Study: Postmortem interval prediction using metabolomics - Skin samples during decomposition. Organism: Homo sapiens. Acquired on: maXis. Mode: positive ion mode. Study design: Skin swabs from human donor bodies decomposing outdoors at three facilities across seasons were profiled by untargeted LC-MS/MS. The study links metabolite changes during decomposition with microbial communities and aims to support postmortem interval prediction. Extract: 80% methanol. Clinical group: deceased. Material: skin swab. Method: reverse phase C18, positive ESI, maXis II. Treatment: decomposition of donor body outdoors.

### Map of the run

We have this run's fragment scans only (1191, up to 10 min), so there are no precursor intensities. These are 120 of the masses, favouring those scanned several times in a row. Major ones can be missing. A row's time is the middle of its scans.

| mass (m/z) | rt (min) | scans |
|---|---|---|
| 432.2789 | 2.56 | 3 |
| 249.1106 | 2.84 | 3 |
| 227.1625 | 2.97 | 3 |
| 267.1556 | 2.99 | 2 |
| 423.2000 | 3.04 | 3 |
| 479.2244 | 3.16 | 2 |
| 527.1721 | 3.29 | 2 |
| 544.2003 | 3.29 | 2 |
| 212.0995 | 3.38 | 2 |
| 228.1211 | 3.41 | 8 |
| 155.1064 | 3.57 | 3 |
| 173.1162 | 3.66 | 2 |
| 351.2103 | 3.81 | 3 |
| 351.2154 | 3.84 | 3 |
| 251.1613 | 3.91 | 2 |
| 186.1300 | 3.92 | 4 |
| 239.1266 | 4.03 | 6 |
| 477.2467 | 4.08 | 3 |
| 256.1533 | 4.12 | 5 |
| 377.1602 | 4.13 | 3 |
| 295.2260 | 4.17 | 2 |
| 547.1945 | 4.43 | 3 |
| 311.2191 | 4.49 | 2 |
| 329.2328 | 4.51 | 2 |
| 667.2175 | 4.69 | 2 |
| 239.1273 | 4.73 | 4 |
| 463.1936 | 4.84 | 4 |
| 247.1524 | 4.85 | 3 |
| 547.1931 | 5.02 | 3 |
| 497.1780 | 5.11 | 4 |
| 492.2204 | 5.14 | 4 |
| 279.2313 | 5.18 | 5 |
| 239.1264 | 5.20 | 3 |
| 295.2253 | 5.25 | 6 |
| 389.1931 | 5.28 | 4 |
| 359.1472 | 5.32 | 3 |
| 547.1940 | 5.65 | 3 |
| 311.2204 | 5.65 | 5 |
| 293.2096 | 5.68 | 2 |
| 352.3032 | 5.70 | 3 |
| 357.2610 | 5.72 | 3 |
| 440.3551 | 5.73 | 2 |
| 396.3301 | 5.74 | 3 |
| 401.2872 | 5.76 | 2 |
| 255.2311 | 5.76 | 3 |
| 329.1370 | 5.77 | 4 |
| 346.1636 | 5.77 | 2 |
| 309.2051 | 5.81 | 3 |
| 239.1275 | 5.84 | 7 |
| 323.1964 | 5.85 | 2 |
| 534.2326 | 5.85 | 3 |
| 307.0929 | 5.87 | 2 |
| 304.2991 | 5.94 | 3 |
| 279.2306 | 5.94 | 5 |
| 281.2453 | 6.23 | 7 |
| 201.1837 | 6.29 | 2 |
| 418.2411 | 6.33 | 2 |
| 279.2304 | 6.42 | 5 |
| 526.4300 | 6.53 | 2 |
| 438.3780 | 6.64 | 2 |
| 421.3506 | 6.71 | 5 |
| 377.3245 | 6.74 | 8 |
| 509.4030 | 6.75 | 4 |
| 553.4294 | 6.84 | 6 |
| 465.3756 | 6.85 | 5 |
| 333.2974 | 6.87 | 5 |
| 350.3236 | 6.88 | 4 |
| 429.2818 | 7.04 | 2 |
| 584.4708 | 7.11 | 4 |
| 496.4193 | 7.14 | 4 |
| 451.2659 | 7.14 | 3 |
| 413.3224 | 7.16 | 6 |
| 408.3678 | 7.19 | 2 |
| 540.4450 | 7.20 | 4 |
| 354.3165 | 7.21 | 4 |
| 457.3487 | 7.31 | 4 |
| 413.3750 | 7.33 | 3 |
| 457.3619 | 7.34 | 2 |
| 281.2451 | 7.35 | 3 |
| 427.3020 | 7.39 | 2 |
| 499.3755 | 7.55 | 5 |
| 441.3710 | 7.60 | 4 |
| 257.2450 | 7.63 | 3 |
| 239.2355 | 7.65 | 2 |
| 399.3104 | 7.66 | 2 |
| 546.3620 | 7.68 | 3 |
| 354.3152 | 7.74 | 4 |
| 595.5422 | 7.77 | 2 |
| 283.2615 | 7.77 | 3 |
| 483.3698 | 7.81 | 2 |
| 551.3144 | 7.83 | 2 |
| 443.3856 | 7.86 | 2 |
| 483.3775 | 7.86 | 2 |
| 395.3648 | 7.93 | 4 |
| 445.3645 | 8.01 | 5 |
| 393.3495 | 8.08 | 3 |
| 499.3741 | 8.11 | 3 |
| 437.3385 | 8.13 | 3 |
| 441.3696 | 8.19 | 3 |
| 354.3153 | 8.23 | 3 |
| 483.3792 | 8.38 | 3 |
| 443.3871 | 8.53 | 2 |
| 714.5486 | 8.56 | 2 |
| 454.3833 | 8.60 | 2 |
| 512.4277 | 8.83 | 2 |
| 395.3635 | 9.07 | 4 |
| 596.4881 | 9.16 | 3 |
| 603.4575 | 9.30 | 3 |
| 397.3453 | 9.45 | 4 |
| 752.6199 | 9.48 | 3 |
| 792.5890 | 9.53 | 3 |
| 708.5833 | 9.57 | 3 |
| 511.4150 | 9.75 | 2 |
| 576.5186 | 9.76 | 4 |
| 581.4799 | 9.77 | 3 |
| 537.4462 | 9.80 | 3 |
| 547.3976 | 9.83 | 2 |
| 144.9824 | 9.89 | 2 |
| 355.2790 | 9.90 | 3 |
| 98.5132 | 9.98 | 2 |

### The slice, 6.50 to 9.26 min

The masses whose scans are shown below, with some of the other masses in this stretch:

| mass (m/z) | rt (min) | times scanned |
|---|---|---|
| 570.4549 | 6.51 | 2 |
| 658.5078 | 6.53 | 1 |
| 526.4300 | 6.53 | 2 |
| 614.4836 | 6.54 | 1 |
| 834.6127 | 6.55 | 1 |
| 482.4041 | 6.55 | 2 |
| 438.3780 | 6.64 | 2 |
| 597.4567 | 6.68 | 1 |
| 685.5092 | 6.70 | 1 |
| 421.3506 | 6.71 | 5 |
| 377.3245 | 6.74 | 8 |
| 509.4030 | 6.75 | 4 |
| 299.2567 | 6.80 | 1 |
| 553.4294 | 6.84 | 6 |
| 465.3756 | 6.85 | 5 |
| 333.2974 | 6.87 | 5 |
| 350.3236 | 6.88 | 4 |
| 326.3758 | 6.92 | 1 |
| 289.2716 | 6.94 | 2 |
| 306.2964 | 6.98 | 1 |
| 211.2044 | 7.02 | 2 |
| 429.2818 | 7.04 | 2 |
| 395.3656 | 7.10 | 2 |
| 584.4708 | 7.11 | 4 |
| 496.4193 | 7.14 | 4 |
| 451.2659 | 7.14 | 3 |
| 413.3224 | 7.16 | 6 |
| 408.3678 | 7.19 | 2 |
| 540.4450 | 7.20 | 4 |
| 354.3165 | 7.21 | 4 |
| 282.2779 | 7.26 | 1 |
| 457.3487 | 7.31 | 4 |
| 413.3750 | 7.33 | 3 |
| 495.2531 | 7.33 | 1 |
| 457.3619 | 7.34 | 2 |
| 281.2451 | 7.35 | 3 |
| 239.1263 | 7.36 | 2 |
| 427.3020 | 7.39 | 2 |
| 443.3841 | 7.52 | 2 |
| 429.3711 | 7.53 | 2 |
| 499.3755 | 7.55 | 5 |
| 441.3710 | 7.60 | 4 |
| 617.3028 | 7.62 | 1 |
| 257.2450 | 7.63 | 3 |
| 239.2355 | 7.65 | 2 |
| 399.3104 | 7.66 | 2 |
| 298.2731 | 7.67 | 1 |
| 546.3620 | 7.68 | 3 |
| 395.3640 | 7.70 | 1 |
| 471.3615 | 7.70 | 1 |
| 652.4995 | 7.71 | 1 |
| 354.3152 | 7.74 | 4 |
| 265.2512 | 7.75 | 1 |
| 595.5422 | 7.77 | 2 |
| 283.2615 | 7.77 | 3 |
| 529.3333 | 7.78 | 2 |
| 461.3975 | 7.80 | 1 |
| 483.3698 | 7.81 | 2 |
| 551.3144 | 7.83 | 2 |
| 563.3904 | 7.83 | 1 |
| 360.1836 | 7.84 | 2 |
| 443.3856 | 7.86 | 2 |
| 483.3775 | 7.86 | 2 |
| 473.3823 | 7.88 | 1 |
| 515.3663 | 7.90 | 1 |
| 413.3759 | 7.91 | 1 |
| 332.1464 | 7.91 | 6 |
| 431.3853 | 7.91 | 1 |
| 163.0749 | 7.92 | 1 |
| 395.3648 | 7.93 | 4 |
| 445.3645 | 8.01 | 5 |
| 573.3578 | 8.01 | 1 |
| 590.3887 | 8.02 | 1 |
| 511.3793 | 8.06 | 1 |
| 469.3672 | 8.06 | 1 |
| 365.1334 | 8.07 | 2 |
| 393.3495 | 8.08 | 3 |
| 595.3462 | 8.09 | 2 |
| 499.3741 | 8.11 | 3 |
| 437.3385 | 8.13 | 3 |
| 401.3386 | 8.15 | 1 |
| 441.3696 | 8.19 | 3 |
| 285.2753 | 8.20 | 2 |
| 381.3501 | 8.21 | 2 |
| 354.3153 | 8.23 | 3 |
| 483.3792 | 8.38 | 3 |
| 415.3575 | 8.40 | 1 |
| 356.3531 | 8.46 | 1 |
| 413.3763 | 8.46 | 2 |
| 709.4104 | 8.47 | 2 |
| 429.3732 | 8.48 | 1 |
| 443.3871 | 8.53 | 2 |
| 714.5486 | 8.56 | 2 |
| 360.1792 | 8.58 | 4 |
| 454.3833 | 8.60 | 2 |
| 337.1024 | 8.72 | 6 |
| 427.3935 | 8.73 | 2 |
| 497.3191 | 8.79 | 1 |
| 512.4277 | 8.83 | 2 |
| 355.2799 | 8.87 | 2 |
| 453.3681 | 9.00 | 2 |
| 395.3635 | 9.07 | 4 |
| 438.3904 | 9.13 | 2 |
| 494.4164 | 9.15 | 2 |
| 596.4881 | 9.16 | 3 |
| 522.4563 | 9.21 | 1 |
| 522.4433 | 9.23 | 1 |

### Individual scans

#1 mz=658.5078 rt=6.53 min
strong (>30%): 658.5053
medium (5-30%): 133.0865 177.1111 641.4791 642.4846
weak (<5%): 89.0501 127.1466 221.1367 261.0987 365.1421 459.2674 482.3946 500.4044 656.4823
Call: Ion formula probably C33H72NO11+.
Annotated peaks:
  658.5053 = C33H72NO11+ precursor
  642.4846 = C32H68NO11+ (CH4 lost)
  641.4791 = C33H69O11+ (NH3 lost)
  261.0987 = C11H17O7+
  221.1367 = C10H21O5+
  177.1111 = C8H17O4+
  133.0865 = C6H13O3+
  127.1466 = C9H19+

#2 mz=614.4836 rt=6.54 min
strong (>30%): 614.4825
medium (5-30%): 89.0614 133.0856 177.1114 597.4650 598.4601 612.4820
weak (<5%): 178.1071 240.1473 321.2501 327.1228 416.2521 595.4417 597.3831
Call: Ion formula probably C31H68NO10+. This scan alone may not settle the call.

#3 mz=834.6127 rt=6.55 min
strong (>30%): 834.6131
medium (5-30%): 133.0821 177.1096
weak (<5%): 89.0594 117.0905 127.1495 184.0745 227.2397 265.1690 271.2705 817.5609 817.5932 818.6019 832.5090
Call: Mass differences fit NH3 to 817.5932. By mass alone: 127.1495 C9H19+, 89.0594 C4H9O2+. Commonly read as 89.0594 (polyethylene glycol unit), though other structures fit.

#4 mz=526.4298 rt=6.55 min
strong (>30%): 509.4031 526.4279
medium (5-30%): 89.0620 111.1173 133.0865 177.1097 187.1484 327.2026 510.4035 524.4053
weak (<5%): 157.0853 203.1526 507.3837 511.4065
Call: Likely formula C27H56O8 ([M+NH4]+, ion C27H60NO8+). Likely class: Organooxygen compounds.
Chance of each structure for C27H56O8 [M+NH4]+:
  22% CCCCCCCCCCCCCOCCOCCOCCOCCOCCOCCOCCO
  16% CC(C)CCCCCCCCCCOCCOCCOCCOCCOCCOCCOCCO
  62% not listed
Annotated peaks:
  526.4279 = C27H60NO8+ precursor
  509.4031 = C27H57O8+ (NH3 lost)
  327.2026 = C14H31O8+
  187.1484 = C14H19+
  157.0853 = C8H13O3+
  111.1173 = C8H15+

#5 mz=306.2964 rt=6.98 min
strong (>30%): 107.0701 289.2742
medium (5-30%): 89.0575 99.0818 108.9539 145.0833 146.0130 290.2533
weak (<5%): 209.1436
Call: Likely formula C17H36O3 ([M+NH4]+, ion C17H40NO3+).
Chance of each structure for C17H36O3 [M+NH4]+:
  44% 2-(2-tridecoxyethoxy)ethanol, CCCCCCCCCCCCCOCCOCCO
  3% 2-[2-(11-methyldodecoxy)ethoxy]ethanol, CC(C)CCCCCCCCCCOCCOCCO
  53% not listed
Annotated peaks:
  289.2742 = C17H37O3+ (NH3 lost)
  107.0701 = C4H11O3+
  99.0818 = C6H11O+

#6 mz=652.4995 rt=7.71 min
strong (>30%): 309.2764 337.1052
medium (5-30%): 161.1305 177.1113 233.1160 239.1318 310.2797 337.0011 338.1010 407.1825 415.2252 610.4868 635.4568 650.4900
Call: The ion is C34H70NO10+. This scan alone may not settle the call.

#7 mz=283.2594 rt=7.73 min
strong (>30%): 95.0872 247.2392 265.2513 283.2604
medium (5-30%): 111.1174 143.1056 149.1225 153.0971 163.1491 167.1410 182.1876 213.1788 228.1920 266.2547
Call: The ion is C18H35O2+. This scan alone may not settle the call.

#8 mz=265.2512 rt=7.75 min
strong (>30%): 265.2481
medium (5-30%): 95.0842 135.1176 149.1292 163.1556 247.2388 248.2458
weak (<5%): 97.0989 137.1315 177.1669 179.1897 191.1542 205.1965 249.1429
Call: By mass alone: 135.1176 C10H15+.

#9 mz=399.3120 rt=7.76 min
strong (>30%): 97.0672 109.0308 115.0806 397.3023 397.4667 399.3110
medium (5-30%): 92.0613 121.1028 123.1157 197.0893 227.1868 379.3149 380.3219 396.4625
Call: Ion formula probably C23H43O5+. This scan alone may not settle the call. Much of the strong signal is not assigned to this ion.

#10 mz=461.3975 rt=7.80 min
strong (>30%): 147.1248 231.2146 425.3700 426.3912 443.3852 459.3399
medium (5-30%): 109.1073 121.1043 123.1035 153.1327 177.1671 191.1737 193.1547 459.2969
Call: Ion formula probably C30H53O3+. Much of the strong signal is not assigned to this ion.

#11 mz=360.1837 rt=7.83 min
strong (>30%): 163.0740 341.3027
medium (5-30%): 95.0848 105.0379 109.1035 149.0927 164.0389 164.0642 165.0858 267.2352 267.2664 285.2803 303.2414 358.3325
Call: The ion is C20H26NO5+. This scan alone may not settle the call.

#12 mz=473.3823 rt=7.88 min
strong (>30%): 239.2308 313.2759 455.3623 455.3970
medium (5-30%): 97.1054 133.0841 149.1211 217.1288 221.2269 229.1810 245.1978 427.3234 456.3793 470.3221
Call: The ion is C27H53O6+. This scan alone may not settle the call. Much of the strong signal is not assigned to this ion.

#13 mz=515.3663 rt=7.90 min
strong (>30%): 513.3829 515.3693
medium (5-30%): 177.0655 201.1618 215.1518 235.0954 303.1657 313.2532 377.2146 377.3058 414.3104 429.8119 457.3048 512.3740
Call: Ion formula probably C32H51O5+. This scan alone may not settle the call. Much of the strong signal is not assigned to this ion.

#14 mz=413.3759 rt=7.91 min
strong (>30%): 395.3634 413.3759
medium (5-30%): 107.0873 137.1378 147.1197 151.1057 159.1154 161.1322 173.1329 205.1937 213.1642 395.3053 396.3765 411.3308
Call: Ion formula probably C29H49O+.
Annotated peaks:
  413.3759 = C29H49O+ precursor
  395.3634 = C29H47+ (H2O lost)
  213.1642 = C16H21+
  205.1937 = C15H25+
  173.1329 = C13H17+
  161.1322 = C12H17+
  159.1154 = C12H15+
  107.0873 = C8H11+

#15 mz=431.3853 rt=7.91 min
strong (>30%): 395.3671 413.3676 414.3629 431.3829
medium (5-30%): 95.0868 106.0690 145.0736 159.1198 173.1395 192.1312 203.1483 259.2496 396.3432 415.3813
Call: Ion formula probably C29H51O2+. This scan alone may not settle the call. Much of the strong signal is not assigned to this ion.

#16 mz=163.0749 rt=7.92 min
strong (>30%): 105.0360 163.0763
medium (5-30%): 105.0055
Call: The ion is C10H11O2+. This scan alone may not settle the call.

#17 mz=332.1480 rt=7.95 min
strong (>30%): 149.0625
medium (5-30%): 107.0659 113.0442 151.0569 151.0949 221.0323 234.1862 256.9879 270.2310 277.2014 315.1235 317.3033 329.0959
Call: The ion is C18H22NO5+. This scan alone may not settle the call. Much of the strong signal is not assigned to this ion.

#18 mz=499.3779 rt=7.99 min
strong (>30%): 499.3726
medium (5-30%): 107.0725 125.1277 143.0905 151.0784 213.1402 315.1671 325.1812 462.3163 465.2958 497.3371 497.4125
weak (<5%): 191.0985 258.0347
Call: Ion formula probably C30H52NaO4+. This ion alone may not settle the call.

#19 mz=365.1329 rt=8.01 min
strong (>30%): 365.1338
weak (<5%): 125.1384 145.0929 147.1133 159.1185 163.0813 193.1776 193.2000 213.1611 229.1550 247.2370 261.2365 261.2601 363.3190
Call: Ion formula probably C20H22NaO5+. This ion alone may not settle the call.

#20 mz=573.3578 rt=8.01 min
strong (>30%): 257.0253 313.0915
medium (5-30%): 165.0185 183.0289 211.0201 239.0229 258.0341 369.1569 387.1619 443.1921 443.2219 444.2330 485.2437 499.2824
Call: Ion formula probably C30H53O10+. This scan alone may not settle the call.

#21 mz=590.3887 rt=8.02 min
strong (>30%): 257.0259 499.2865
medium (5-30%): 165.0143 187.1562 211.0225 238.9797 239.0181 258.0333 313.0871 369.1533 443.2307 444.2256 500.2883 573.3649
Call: Ion formula probably C30H56NO10+. This ion alone may not settle the call.

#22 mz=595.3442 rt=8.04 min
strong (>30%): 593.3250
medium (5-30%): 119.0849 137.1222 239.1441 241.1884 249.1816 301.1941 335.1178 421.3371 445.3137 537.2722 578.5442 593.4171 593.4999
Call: Ion formula probably C30H52NaO10+. This ion alone may not settle the call.

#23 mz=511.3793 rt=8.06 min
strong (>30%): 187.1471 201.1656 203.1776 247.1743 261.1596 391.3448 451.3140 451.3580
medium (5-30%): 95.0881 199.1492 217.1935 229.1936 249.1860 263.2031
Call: Ion formula probably C33H51O4+.

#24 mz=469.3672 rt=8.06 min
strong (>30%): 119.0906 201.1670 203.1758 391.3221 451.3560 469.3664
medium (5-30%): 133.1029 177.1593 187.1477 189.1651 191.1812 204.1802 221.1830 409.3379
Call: Ion formula probably C31H49O3+. Much of the strong signal is not assigned to this ion.

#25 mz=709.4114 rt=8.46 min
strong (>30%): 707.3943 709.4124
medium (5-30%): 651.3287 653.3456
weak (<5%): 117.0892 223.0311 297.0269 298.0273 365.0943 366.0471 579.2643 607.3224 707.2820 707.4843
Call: Mass differences fit C4H8 to 653.3456.

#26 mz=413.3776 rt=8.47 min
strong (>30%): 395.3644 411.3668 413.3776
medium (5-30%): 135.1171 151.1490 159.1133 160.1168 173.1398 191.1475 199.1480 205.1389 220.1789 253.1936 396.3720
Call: Ion formula probably C29H49O+.

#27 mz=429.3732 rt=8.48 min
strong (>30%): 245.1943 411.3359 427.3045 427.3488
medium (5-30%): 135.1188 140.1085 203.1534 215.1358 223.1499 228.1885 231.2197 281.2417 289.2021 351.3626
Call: By mass alone: 140.1085 C8H14NO+.

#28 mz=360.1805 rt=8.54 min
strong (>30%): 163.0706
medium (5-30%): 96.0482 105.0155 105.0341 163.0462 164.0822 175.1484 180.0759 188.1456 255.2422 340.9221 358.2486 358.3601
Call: The ion is C20H26NO5+. This scan alone may not settle the call. Much of the strong signal is not assigned to this ion.

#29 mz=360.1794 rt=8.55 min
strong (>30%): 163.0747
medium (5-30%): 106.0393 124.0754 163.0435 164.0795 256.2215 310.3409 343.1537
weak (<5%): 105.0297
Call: Tentatively Di(propylene glycol) dibenzoate, CC(COCC(C)OC(=O)c1ccccc1)OC(=O)c1ccccc1 (C20H22O5, [M+NH4]+). This scan alone may not settle the call.
Chance of each structure for C20H22O5 [M+NH4]+:
  56% Di(propylene glycol) dibenzoate, CC(COCC(C)OC(=O)c1ccccc1)OC(=O)c1ccccc1
  10% 2-(2-benzoyloxypropoxy)propyl benzoate, CC(COC(=O)c1ccccc1)OCC(C)OC(=O)c1ccccc1
  5% 2-(1-benzoyloxypropan-2-yloxy)propyl benzoate, CC(COC(=O)c1ccccc1)OC(C)COC(=O)c1ccccc1
  4% 3-(3-benzoyloxypropoxy)propyl benzoate, O=C(OCCCOCCCOC(=O)c1ccccc1)c1ccccc1
  25% not listed
Annotated peaks:
  343.1537 = C20H23O5+ (NH3 lost)
  163.0747 = C10H11O2+

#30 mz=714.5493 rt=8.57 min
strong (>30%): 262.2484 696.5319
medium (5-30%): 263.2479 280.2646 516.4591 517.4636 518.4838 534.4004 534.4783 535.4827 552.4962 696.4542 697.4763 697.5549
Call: Ion formula probably C40H76NO9+.

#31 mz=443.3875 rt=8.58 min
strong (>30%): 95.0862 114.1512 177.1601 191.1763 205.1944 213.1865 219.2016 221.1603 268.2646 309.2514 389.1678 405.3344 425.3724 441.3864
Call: Ion formula probably C30H51O2+. Much of the strong signal is not assigned to this ion.

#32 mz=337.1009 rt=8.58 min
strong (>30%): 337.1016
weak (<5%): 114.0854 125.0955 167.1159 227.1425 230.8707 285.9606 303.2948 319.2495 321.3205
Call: The ion is C18H18NaO5+. This ion alone may not settle the call.

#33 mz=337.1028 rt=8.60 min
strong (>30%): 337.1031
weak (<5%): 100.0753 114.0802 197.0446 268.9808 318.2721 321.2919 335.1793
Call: Tentative formulas, best first: C15H17N2O7+, score 0.15.

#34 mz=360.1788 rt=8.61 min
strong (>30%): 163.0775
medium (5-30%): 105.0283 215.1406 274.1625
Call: The ion is C20H26NO5+. This scan alone may not settle the call. Much of the strong signal is not assigned to this ion.

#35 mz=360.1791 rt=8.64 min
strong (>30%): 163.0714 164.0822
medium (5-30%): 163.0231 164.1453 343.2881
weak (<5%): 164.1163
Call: The ion is C20H26NO5+. This scan alone may not settle the call. Much of the strong signal is not assigned to this ion.

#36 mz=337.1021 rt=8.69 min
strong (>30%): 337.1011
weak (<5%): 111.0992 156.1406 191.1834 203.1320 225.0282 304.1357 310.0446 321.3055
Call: Ion formula probably C18H18NaO5+. This ion alone may not settle the call.

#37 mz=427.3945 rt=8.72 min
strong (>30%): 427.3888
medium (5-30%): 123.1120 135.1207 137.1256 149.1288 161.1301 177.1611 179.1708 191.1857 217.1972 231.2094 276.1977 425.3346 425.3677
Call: Ion formula probably C30H51O+.

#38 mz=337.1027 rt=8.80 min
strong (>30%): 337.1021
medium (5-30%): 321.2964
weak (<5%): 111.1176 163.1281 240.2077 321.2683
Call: Ion formula probably C18H18NaO5+. This ion alone may not settle the call.

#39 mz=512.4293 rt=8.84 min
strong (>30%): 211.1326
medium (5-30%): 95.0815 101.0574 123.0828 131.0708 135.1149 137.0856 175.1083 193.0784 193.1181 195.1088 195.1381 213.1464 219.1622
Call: Likely formula C30H54O5 ([M+NH4]+, ion C30H58NO5+). This ion alone may not settle the call.
Annotated peaks:
  213.1464 = C12H21O3+
  211.1326 = C12H19O3+
  195.1381 = C12H19O2+
  131.0708 = C6H11O3+

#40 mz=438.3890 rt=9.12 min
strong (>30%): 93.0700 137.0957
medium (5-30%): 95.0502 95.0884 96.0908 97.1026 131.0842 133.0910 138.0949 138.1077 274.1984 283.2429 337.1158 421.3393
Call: By mass alone: 97.1026 C7H13+. Tentative formulas, best first: C27H52NO3+, score 0.17.

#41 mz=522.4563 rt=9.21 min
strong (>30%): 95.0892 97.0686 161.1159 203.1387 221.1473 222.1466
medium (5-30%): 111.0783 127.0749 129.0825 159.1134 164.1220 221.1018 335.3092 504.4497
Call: Mass differences fit H2O to 504.4497.

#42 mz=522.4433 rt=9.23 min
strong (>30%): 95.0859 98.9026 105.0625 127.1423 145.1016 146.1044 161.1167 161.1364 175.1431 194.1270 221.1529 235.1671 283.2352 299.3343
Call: By mass alone: 145.1016 C11H13+, 95.0859 C7H11+.

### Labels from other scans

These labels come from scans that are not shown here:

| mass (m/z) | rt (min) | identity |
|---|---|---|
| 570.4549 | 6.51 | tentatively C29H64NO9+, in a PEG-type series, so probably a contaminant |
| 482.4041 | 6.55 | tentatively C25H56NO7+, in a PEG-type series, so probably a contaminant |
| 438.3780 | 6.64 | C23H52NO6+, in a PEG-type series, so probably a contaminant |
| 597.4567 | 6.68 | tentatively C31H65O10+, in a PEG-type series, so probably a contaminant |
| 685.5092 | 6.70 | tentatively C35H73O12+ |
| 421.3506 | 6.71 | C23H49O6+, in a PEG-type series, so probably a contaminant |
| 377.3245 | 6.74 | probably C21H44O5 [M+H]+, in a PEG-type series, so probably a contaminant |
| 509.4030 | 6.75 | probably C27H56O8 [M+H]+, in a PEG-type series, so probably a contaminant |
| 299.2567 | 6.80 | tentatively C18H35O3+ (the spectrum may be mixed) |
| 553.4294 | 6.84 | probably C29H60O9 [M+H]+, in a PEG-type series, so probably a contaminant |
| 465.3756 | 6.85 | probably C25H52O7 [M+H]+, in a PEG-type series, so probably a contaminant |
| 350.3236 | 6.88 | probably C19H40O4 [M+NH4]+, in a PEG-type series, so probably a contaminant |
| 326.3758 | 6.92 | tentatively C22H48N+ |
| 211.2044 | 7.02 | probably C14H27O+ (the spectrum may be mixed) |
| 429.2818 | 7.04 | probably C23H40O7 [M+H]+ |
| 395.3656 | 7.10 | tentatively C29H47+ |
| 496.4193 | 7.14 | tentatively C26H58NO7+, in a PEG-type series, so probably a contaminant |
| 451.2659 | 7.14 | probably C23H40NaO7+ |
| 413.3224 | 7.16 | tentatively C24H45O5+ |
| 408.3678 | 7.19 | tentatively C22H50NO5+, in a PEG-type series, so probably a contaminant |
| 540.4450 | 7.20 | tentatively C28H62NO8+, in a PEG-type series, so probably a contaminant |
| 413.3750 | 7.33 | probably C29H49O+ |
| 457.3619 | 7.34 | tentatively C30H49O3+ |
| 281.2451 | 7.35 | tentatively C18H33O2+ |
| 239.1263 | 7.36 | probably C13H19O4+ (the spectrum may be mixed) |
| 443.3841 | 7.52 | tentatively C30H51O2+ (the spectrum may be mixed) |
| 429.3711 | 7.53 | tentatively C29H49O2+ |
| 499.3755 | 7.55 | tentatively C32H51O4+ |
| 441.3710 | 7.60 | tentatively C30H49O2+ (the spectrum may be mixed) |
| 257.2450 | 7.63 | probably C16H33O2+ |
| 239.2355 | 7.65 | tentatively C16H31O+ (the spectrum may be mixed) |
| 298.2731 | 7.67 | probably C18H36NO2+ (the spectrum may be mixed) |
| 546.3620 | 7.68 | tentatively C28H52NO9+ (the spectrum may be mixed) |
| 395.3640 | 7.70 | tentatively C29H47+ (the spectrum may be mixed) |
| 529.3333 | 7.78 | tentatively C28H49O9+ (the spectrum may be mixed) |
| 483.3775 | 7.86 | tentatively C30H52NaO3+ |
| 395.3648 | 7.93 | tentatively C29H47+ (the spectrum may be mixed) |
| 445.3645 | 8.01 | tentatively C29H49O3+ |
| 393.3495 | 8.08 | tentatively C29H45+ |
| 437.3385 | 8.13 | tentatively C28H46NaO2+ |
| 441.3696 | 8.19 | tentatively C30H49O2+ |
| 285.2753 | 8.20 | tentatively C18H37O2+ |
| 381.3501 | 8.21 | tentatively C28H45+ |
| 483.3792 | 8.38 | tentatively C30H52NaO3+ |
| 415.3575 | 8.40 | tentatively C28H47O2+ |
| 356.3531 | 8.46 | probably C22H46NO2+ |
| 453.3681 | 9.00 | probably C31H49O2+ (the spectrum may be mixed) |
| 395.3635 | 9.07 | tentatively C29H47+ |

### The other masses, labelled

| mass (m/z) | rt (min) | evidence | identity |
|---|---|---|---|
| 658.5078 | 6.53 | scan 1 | tentatively C33H72NO11+, in a PEG-type series, so probably a contaminant |
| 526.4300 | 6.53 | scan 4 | probably C27H56O8 [M+NH4]+, in a PEG-type series, so probably a contaminant |
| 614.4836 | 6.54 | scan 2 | tentatively C31H68NO10+, in a PEG-type series, so probably a contaminant |
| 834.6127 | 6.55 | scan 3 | unknown |
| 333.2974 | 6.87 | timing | probably [M+H]+ of the molecule that gives 350.3236 (C19H40O4), in a PEG-type series, so probably a contaminant |
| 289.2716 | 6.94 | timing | probably [M+H]+ of the molecule that gives 306.2964 (C17H36O3), in a PEG-type series, so probably a contaminant |
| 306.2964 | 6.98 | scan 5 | probably C17H36O3 [M+NH4]+, in a PEG-type series, so probably a contaminant |
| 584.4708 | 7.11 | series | likely an ethoxylated polymer, one of a series with steps of C2H4O |
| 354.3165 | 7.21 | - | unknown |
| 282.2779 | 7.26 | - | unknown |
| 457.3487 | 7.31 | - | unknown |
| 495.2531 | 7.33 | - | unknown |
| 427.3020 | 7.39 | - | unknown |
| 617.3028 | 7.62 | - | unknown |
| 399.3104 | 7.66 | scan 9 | tentatively C23H43O5+ (the spectrum may be mixed) |
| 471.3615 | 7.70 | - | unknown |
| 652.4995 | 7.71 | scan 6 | probably C34H70NO10+ |
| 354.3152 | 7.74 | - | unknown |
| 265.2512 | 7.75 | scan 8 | unknown |
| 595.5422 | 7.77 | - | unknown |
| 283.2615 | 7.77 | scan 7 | probably C18H35O2+ |
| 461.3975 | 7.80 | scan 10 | tentatively C30H53O3+ (the spectrum may be mixed) |
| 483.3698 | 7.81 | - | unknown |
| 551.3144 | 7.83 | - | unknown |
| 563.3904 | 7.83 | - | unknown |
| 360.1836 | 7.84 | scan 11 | probably C20H26NO5+ |
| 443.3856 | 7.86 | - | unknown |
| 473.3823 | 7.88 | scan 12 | probably C27H53O6+ (the spectrum may be mixed) |
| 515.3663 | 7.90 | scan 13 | tentatively C32H51O5+ (the spectrum may be mixed) |
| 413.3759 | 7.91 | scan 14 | tentatively C29H49O+ |
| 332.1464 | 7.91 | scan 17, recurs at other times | probably C18H22NO5+ (the spectrum may be mixed) (perhaps background, or a peak's tail) |
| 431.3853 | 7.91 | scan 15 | tentatively C29H51O2+ (the spectrum may be mixed) |
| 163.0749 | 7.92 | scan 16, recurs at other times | probably C10H11O2+ (perhaps background, or a peak's tail) |
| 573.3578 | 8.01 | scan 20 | tentatively C30H53O10+ |
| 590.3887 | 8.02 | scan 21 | tentatively C30H56NO10+ |
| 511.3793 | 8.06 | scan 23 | tentatively C33H51O4+ |
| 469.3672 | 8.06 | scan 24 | tentatively C31H49O3+ (the spectrum may be mixed) |
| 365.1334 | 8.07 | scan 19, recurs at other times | tentatively C20H22NaO5+ (perhaps background, or a peak's tail) |
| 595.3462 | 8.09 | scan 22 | tentatively C30H52NaO10+ |
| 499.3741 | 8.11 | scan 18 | tentatively C30H52NaO4+ |
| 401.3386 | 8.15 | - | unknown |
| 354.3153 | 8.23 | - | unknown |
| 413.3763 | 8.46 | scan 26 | tentatively C29H49O+ |
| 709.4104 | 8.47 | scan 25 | unknown |
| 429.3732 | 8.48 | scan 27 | unknown |
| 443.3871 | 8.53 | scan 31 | tentatively C30H51O2+ (the spectrum may be mixed) |
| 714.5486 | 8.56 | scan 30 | tentatively C40H76NO9+ |
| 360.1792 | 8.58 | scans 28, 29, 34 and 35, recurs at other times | tentatively Di(propylene glycol) dibenzoate, C20H22O5 [M+NH4]+, usually a lab contaminant (perhaps background, or a peak's tail) |
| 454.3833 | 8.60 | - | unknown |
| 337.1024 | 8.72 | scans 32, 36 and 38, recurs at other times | probably C18H18NaO5+ (perhaps background, or a peak's tail) |
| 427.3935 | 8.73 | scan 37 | tentatively C30H51O+ |
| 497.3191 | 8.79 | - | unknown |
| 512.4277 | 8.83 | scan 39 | probably C30H54O5 [M+NH4]+ |
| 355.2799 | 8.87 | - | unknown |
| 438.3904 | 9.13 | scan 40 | unknown |
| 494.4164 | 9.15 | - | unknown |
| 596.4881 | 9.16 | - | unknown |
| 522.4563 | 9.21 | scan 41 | unknown |
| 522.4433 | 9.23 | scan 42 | unknown |

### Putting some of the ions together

- At 6.88 min, 2 masses probably come from one molecule, C19H40O4, in a PEG-type series, so probably a contaminant: 350.3236 [M+NH4]+ and 333.2974 [M+H]+.
- At 6.98 min, 2 masses probably come from one molecule, C17H36O3, in a PEG-type series, so probably a contaminant: 306.2964 [M+NH4]+ and 289.2716 [M+H]+.